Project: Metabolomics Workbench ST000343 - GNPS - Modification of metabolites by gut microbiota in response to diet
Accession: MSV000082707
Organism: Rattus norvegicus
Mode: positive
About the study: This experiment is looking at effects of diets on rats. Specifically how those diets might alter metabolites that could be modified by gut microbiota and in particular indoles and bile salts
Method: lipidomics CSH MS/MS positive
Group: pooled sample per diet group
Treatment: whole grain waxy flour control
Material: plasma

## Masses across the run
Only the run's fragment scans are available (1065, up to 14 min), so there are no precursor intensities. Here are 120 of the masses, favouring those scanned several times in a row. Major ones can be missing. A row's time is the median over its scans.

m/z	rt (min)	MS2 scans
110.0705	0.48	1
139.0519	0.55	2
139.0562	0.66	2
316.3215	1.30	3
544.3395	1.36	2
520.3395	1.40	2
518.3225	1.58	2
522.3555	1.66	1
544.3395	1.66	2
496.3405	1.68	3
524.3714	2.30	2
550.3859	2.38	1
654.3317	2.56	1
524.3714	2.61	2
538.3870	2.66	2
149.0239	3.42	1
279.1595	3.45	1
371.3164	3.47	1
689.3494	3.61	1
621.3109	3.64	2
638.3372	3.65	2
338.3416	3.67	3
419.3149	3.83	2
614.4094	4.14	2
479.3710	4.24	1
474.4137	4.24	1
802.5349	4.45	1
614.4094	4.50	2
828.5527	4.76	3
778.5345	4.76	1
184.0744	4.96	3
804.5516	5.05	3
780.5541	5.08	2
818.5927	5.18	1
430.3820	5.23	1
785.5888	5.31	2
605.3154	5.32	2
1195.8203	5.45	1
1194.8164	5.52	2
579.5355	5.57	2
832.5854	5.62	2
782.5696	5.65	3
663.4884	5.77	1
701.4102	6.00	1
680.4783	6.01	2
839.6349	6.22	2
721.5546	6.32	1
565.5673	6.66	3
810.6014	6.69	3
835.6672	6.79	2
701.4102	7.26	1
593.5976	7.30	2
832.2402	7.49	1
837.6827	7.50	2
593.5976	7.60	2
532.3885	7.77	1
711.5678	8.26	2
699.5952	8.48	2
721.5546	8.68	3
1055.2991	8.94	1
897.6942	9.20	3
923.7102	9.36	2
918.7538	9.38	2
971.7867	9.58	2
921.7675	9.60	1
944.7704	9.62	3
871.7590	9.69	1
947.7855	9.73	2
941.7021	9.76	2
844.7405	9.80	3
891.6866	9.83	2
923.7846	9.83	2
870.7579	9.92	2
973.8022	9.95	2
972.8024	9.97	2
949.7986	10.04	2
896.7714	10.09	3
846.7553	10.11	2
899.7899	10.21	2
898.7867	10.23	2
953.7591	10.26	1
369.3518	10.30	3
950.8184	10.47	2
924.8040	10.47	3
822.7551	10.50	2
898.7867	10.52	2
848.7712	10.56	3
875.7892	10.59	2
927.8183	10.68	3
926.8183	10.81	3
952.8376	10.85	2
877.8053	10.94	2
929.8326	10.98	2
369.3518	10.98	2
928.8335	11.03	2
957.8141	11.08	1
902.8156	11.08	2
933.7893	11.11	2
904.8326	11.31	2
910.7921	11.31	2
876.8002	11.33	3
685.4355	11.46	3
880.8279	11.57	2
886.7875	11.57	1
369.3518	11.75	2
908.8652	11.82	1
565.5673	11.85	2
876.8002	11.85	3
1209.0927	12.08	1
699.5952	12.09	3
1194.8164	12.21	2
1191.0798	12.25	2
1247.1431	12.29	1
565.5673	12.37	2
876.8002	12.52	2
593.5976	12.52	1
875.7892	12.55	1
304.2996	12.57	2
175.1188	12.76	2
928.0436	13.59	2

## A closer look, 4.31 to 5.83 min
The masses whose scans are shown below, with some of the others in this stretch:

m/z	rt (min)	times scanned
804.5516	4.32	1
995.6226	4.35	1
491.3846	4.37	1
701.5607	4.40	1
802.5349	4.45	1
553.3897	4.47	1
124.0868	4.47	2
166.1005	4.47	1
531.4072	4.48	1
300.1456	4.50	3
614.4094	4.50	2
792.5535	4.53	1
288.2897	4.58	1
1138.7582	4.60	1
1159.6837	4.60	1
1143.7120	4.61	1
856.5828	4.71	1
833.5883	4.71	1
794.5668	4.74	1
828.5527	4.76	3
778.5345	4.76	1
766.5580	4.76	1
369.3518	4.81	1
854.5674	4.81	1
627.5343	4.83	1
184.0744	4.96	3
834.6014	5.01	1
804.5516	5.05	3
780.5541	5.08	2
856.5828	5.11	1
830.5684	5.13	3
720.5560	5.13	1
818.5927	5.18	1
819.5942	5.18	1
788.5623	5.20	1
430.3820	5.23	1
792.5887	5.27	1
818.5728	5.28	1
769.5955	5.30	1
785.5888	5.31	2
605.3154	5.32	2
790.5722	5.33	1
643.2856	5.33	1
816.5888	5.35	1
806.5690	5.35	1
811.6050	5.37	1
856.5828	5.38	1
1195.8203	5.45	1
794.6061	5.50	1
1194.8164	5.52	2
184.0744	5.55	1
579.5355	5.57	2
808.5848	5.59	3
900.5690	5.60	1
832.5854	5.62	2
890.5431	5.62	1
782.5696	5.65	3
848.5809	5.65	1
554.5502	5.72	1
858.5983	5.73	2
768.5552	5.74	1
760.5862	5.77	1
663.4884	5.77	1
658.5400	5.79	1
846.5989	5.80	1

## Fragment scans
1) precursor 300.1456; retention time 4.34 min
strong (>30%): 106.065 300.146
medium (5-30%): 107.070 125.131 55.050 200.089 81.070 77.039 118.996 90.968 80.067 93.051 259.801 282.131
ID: Unknown.

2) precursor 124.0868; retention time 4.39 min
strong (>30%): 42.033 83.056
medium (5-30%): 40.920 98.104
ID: Composition C6H10N3+; not identified further. (p = 0.92).
Assigned peaks:
- 42.033 = C2H4N+ (C4H6N2 lost)

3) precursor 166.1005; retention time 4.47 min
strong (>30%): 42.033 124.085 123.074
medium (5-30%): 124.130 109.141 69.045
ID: Not annotated.

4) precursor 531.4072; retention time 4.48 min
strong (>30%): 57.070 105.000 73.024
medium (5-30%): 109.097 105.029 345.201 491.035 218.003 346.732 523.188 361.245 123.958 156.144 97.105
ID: Best ion formula, uncertain: C30H59O5S+. Some main peaks are unassigned, so the spectrum may be mixed.

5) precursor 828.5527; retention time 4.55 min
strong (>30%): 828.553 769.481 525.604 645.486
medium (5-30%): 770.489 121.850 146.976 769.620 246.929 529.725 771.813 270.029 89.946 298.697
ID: Best ion formula, uncertain: C46H80NNaO8P+.

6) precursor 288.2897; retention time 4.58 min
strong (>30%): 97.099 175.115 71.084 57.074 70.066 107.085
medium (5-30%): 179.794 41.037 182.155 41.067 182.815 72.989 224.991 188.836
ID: Best ion formula, uncertain: C17H38NO2+. Some main peaks are unassigned, so the spectrum may be mixed.

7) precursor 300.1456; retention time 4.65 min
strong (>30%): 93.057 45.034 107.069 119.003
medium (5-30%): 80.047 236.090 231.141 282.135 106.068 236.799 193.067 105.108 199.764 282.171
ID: Candidate ion formulas, none certain: C14H22NO6+ 0.51. The first would be C14H21NO6 as [M+H]+. Under C14H22NO6+: fragments: 107.069 C4H11O3+, 45.034 C2H5O+.

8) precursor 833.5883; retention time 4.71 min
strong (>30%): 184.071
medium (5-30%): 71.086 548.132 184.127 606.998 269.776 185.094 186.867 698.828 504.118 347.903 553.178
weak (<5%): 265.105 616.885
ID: Best ion formula, uncertain: C48H83NO8P+. The selected precursor is its M+1 isotope peak.

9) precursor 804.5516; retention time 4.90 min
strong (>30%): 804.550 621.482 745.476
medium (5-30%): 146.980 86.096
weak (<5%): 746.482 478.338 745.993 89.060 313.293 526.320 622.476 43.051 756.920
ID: Ion C44H80NNaO8P+, likely [M+Na]+ of C44H80NO8P; structure open. (p = 0.70). Class: Glycerophospholipids.
Assigned peaks:
- 804.550 = C44H80NNaO8P+ precursor
- 745.476 = C41H71NaO8P+ (C3H9N lost)
- 146.980 = C2H5NaO4P+
- 86.096 = C5H12N+

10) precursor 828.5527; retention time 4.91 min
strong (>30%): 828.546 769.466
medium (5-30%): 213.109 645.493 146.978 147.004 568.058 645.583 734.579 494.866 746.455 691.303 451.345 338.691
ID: Best ion formula, uncertain: C46H80NNaO8P+.

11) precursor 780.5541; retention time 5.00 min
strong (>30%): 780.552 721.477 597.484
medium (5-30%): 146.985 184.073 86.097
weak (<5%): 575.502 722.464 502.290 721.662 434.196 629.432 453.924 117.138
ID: Ion C42H80NNaO8P+, likely [M+Na]+ of C42H80NO8P; structure open. (p = 0.93). Class: Glycerophospholipids.
Assigned peaks:
- 780.552 = C42H80NNaO8P+ precursor
- 721.477 = C39H71NaO8P+ (C3H9N lost)
- 575.502 = C37H67O4+
- 146.985 = C4H4O4P+

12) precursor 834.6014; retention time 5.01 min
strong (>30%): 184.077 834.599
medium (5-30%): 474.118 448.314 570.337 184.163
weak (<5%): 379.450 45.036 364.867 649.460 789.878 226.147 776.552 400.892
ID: Best ion formula, uncertain: C48H85NO8P+.

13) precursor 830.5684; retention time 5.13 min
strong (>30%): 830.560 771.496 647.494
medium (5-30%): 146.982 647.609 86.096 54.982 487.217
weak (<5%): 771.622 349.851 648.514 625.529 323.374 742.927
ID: Best ion formula, uncertain: C46H82NNaO8P+.

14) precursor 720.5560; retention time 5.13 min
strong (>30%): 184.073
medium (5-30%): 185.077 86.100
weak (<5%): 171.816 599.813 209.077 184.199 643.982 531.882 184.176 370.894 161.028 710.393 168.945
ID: Level 3: PC 31:0 | C39H78NO8P | [M+H]+.
Assigned peaks:
- 184.073 = C5H15NO4P+

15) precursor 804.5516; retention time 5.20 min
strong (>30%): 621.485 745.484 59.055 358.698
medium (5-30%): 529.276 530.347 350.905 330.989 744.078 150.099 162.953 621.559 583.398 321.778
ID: Probably PC O-36:5;O, C44H80NO8P, as [M+Na]+.

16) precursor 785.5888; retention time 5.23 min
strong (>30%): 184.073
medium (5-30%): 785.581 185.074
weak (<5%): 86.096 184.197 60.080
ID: A weak lead: PC 36:3, C44H82NO8P, [M+H]+. The selected precursor is its M+1 isotope peak. (p = 0.53)

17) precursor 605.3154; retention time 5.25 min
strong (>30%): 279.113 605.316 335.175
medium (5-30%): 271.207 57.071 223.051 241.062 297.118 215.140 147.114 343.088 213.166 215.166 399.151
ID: Tentatively Bis (2,4-di-tert-butylphenyl) pentaerythritol diphosphite, CC(C)(C)c1ccc(OP2OCC3(CO2)COP(Oc2ccc(C(C)(C)C)cc2C(C)(C)C)OC3)c(C(C)(C)C)c1 (C33H50O6P2, [M+H]+). (p = 0.56). Class: Benzene and substituted derivatives. This scan alone may not settle the call.
Assigned peaks:
- 605.316 = C33H51O6P2+ precursor
- 279.113 = C15H20O3P+
- 223.051 = C11H12O3P+
Ranked candidates for C33H50O6P2 [M+H]+:
- Bis (2,4-di-tert-butylphenyl) pentaerythritol diphosphite, CC(C)(C)c1ccc(OP2OCC3(CO2)COP(Oc2ccc(C(C)(C)C)cc2C(C)(C)C)OC3)c(C(C)(C)C)c1 (0.56)
- CC(C)(C)c1ccc(C(C)(C)C)c(OP2OCC3(CO2)COP(Oc2cc(C(C)(C)C)ccc2C(C)(C)C)OC3)c1 (0.04)
- CC(C)(C)c1cccc(C(C)(C)C)c1OP1OCC2(CO1)COP(Oc1c(C(C)(C)C)cccc1C(C)(C)C)OC2 (0.03)
- none of these (0.37)

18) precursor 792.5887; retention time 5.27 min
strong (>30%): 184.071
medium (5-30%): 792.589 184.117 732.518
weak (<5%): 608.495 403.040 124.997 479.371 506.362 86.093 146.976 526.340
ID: ether phosphatidylcholine; PC O-38:6; C46H82NO7P; [M+H]+. Sum composition; the individual chains are not resolved.

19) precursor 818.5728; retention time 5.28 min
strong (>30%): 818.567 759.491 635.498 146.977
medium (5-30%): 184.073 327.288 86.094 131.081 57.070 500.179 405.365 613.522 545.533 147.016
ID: No annotation.

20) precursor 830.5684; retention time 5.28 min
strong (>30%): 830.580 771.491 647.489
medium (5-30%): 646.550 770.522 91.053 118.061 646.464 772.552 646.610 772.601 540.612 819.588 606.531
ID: Best ion formula, uncertain: C46H82NNaO8P+. (p = 0.59). Class: Glycerophospholipids.
Assigned peaks:
- 771.491 = C43H73NaO8P+ (C3H9N lost)
- 770.522 = C44H76NaO7P+•
- 118.061 = C6H9NNa+
- 91.053 = C7H7+

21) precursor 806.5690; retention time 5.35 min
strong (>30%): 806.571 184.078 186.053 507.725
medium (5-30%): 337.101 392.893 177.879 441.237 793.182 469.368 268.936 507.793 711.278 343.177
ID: Best ion formula, uncertain: C46H81NO8P+.

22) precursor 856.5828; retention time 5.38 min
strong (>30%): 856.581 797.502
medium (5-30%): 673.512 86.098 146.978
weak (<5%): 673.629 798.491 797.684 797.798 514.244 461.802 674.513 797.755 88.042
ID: Best ion formula, uncertain: C48H84NNaO8P+. This scan alone may not settle the call.

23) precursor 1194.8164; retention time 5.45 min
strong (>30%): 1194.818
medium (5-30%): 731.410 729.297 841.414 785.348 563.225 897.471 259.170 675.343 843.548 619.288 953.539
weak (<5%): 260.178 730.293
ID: Best ion formula, uncertain: C73H112NO12+.

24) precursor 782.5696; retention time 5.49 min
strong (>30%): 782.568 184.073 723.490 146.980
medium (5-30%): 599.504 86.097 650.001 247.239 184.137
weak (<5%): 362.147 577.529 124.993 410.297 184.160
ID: Best ion formula, uncertain: C44H81NO8P+. This scan alone may not settle the call.

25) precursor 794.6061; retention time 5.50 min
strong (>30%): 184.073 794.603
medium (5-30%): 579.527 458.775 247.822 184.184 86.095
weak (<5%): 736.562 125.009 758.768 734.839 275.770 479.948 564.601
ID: [M+H]+ of PC O-38:5, C46H84NO7P (rule-based lipid annotation).
Assigned peaks:
- 794.603 = C46H85NO7P+ precursor
- 736.562 = C43H79NO6P+ (C3H6O lost)
- 184.073 = C5H15NO4P+
- 86.095 = C5H12N+

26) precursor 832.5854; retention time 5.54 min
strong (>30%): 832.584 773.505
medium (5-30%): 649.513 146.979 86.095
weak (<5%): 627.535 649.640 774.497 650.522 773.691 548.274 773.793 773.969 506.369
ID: Best ion formula, uncertain: C46H84NNaO8P+. This scan alone may not settle the call. (p = 0.71).
Assigned peaks:
- 832.584 = C46H84NNaO8P+ precursor
- 773.505 = C43H75NaO8P+ (C3H9N lost)
- 650.522 = C37H74NNaO4P+
- 627.535 = C41H71O4+
- 86.095 = C5H12N+

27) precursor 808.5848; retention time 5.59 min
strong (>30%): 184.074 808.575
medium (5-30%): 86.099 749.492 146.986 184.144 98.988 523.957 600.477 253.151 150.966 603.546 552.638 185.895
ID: Best ion formula, uncertain: C46H83NO8P+.

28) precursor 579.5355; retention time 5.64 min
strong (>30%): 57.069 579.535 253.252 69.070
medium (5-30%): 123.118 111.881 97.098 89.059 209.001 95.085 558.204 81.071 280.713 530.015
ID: Best ion formula, uncertain: C37H71O4+. (p = 0.88). Class: Glycerolipids.
Assigned peaks:
- 579.535 = C37H71O4+ precursor
- 253.252 = C17H33O+
- 95.085 = C7H11+
- 69.070 = C5H9+
- 57.069 = C4H9+

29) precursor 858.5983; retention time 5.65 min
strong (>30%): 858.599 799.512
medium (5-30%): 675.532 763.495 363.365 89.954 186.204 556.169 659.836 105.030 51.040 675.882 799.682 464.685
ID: Best ion formula, uncertain: C48H86NNaO8P+.

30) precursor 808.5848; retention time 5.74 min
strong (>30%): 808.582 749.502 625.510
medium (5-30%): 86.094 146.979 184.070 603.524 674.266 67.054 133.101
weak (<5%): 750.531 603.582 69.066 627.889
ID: Best ion formula, uncertain: C44H84NNaO8P+.

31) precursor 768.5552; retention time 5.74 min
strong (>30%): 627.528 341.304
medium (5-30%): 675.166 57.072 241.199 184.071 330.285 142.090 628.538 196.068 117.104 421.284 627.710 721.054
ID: Composition C43H79NO8P+; not identified further.

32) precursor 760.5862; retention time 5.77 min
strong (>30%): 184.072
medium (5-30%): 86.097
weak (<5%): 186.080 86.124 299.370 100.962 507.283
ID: phosphatidylcholine; PC 34:1; C42H82NO8P; [M+H]+. Only the total of carbons and double bonds is known.
Assigned peaks:
- 184.072 = C5H15NO4P+
- 86.097 = C5H12N+

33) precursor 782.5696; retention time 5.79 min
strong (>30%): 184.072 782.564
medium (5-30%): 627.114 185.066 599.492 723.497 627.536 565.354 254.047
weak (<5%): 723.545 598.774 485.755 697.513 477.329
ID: Composition C42H82NNaO8P+; not identified further. (p = 0.94). Class: Glycerophospholipids. This ion alone may not settle the call.
Assigned peaks:
- 782.564 = C42H82NNaO8P+ precursor
- 477.329 = C23H51NaO6P+

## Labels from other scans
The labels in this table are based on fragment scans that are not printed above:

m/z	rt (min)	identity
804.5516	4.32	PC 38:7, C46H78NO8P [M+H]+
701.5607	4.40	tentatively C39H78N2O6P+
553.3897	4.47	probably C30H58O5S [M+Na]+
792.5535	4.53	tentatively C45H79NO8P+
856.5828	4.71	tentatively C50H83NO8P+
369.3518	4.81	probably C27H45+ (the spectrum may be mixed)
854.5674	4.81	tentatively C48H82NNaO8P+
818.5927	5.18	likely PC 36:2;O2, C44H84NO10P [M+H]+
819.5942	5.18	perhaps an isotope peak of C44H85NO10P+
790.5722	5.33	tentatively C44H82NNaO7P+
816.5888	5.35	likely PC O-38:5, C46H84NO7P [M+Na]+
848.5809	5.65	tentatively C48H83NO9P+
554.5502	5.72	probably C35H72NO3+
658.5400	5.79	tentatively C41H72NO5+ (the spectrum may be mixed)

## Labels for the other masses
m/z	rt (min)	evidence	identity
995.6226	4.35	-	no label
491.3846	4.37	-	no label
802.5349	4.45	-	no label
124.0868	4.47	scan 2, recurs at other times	C6H10N3+ (perhaps background, or a peak's tail)
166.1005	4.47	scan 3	no label
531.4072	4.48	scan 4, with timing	probably [M+H]+ of the molecule that gives 553.3897 (C30H58O5S)
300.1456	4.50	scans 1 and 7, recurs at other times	no label (perhaps background, or a peak's tail)
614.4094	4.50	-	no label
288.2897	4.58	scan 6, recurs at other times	tentatively C17H38NO2+ (the spectrum may be mixed) (perhaps background, or a peak's tail)
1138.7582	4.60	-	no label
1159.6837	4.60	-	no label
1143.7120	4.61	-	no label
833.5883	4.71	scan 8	perhaps an isotope peak of C48H83NO8P+
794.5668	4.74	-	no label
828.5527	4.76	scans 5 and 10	tentatively C46H80NNaO8P+
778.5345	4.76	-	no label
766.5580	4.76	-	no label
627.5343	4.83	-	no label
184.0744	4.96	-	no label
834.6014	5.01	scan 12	tentatively C48H85NO8P+
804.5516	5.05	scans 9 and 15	likely PC O-36:5;O, C44H80NO8P [M+Na]+
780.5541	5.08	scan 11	probably C42H80NO8P [M+Na]+
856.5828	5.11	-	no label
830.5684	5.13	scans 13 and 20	tentatively C46H82NNaO8P+
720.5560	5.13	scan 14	PC 31:0, C39H78NO8P [M+H]+
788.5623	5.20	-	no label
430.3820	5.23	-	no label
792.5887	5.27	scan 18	PC O-38:6, C46H82NO7P [M+H]+
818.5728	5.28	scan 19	no label
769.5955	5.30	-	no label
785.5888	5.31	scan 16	perhaps an isotope peak of C44H83NO8P+
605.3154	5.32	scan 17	tentatively Bis (2,4-di-tert-butylphenyl) pentaerythritol diphosphite, C33H50O6P2 [M+H]+, usually a lab contaminant
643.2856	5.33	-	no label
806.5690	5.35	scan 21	tentatively C46H81NO8P+
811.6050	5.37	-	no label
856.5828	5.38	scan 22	tentatively C48H84NNaO8P+
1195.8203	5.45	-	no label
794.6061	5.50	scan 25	PC O-38:5, C46H84NO7P [M+H]+
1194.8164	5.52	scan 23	tentatively C73H112NO12+
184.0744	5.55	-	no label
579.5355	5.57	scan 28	tentatively C37H71O4+
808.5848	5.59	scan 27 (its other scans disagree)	tentatively C46H83NO8P+
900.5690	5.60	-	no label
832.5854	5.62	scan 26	tentatively C46H84NNaO8P+
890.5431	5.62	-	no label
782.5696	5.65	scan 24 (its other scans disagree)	tentatively C44H81NO8P+
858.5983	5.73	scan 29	tentatively C48H86NNaO8P+
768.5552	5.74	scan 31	probably C43H79NO8P+
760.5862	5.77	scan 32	PC 34:1, C42H82NO8P [M+H]+
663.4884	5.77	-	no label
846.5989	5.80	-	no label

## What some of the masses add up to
- At 4.47 min, 2 masses probably come from one molecule, C30H58O5S: 553.3897 [M+Na]+ and 531.4072 [M+H]+.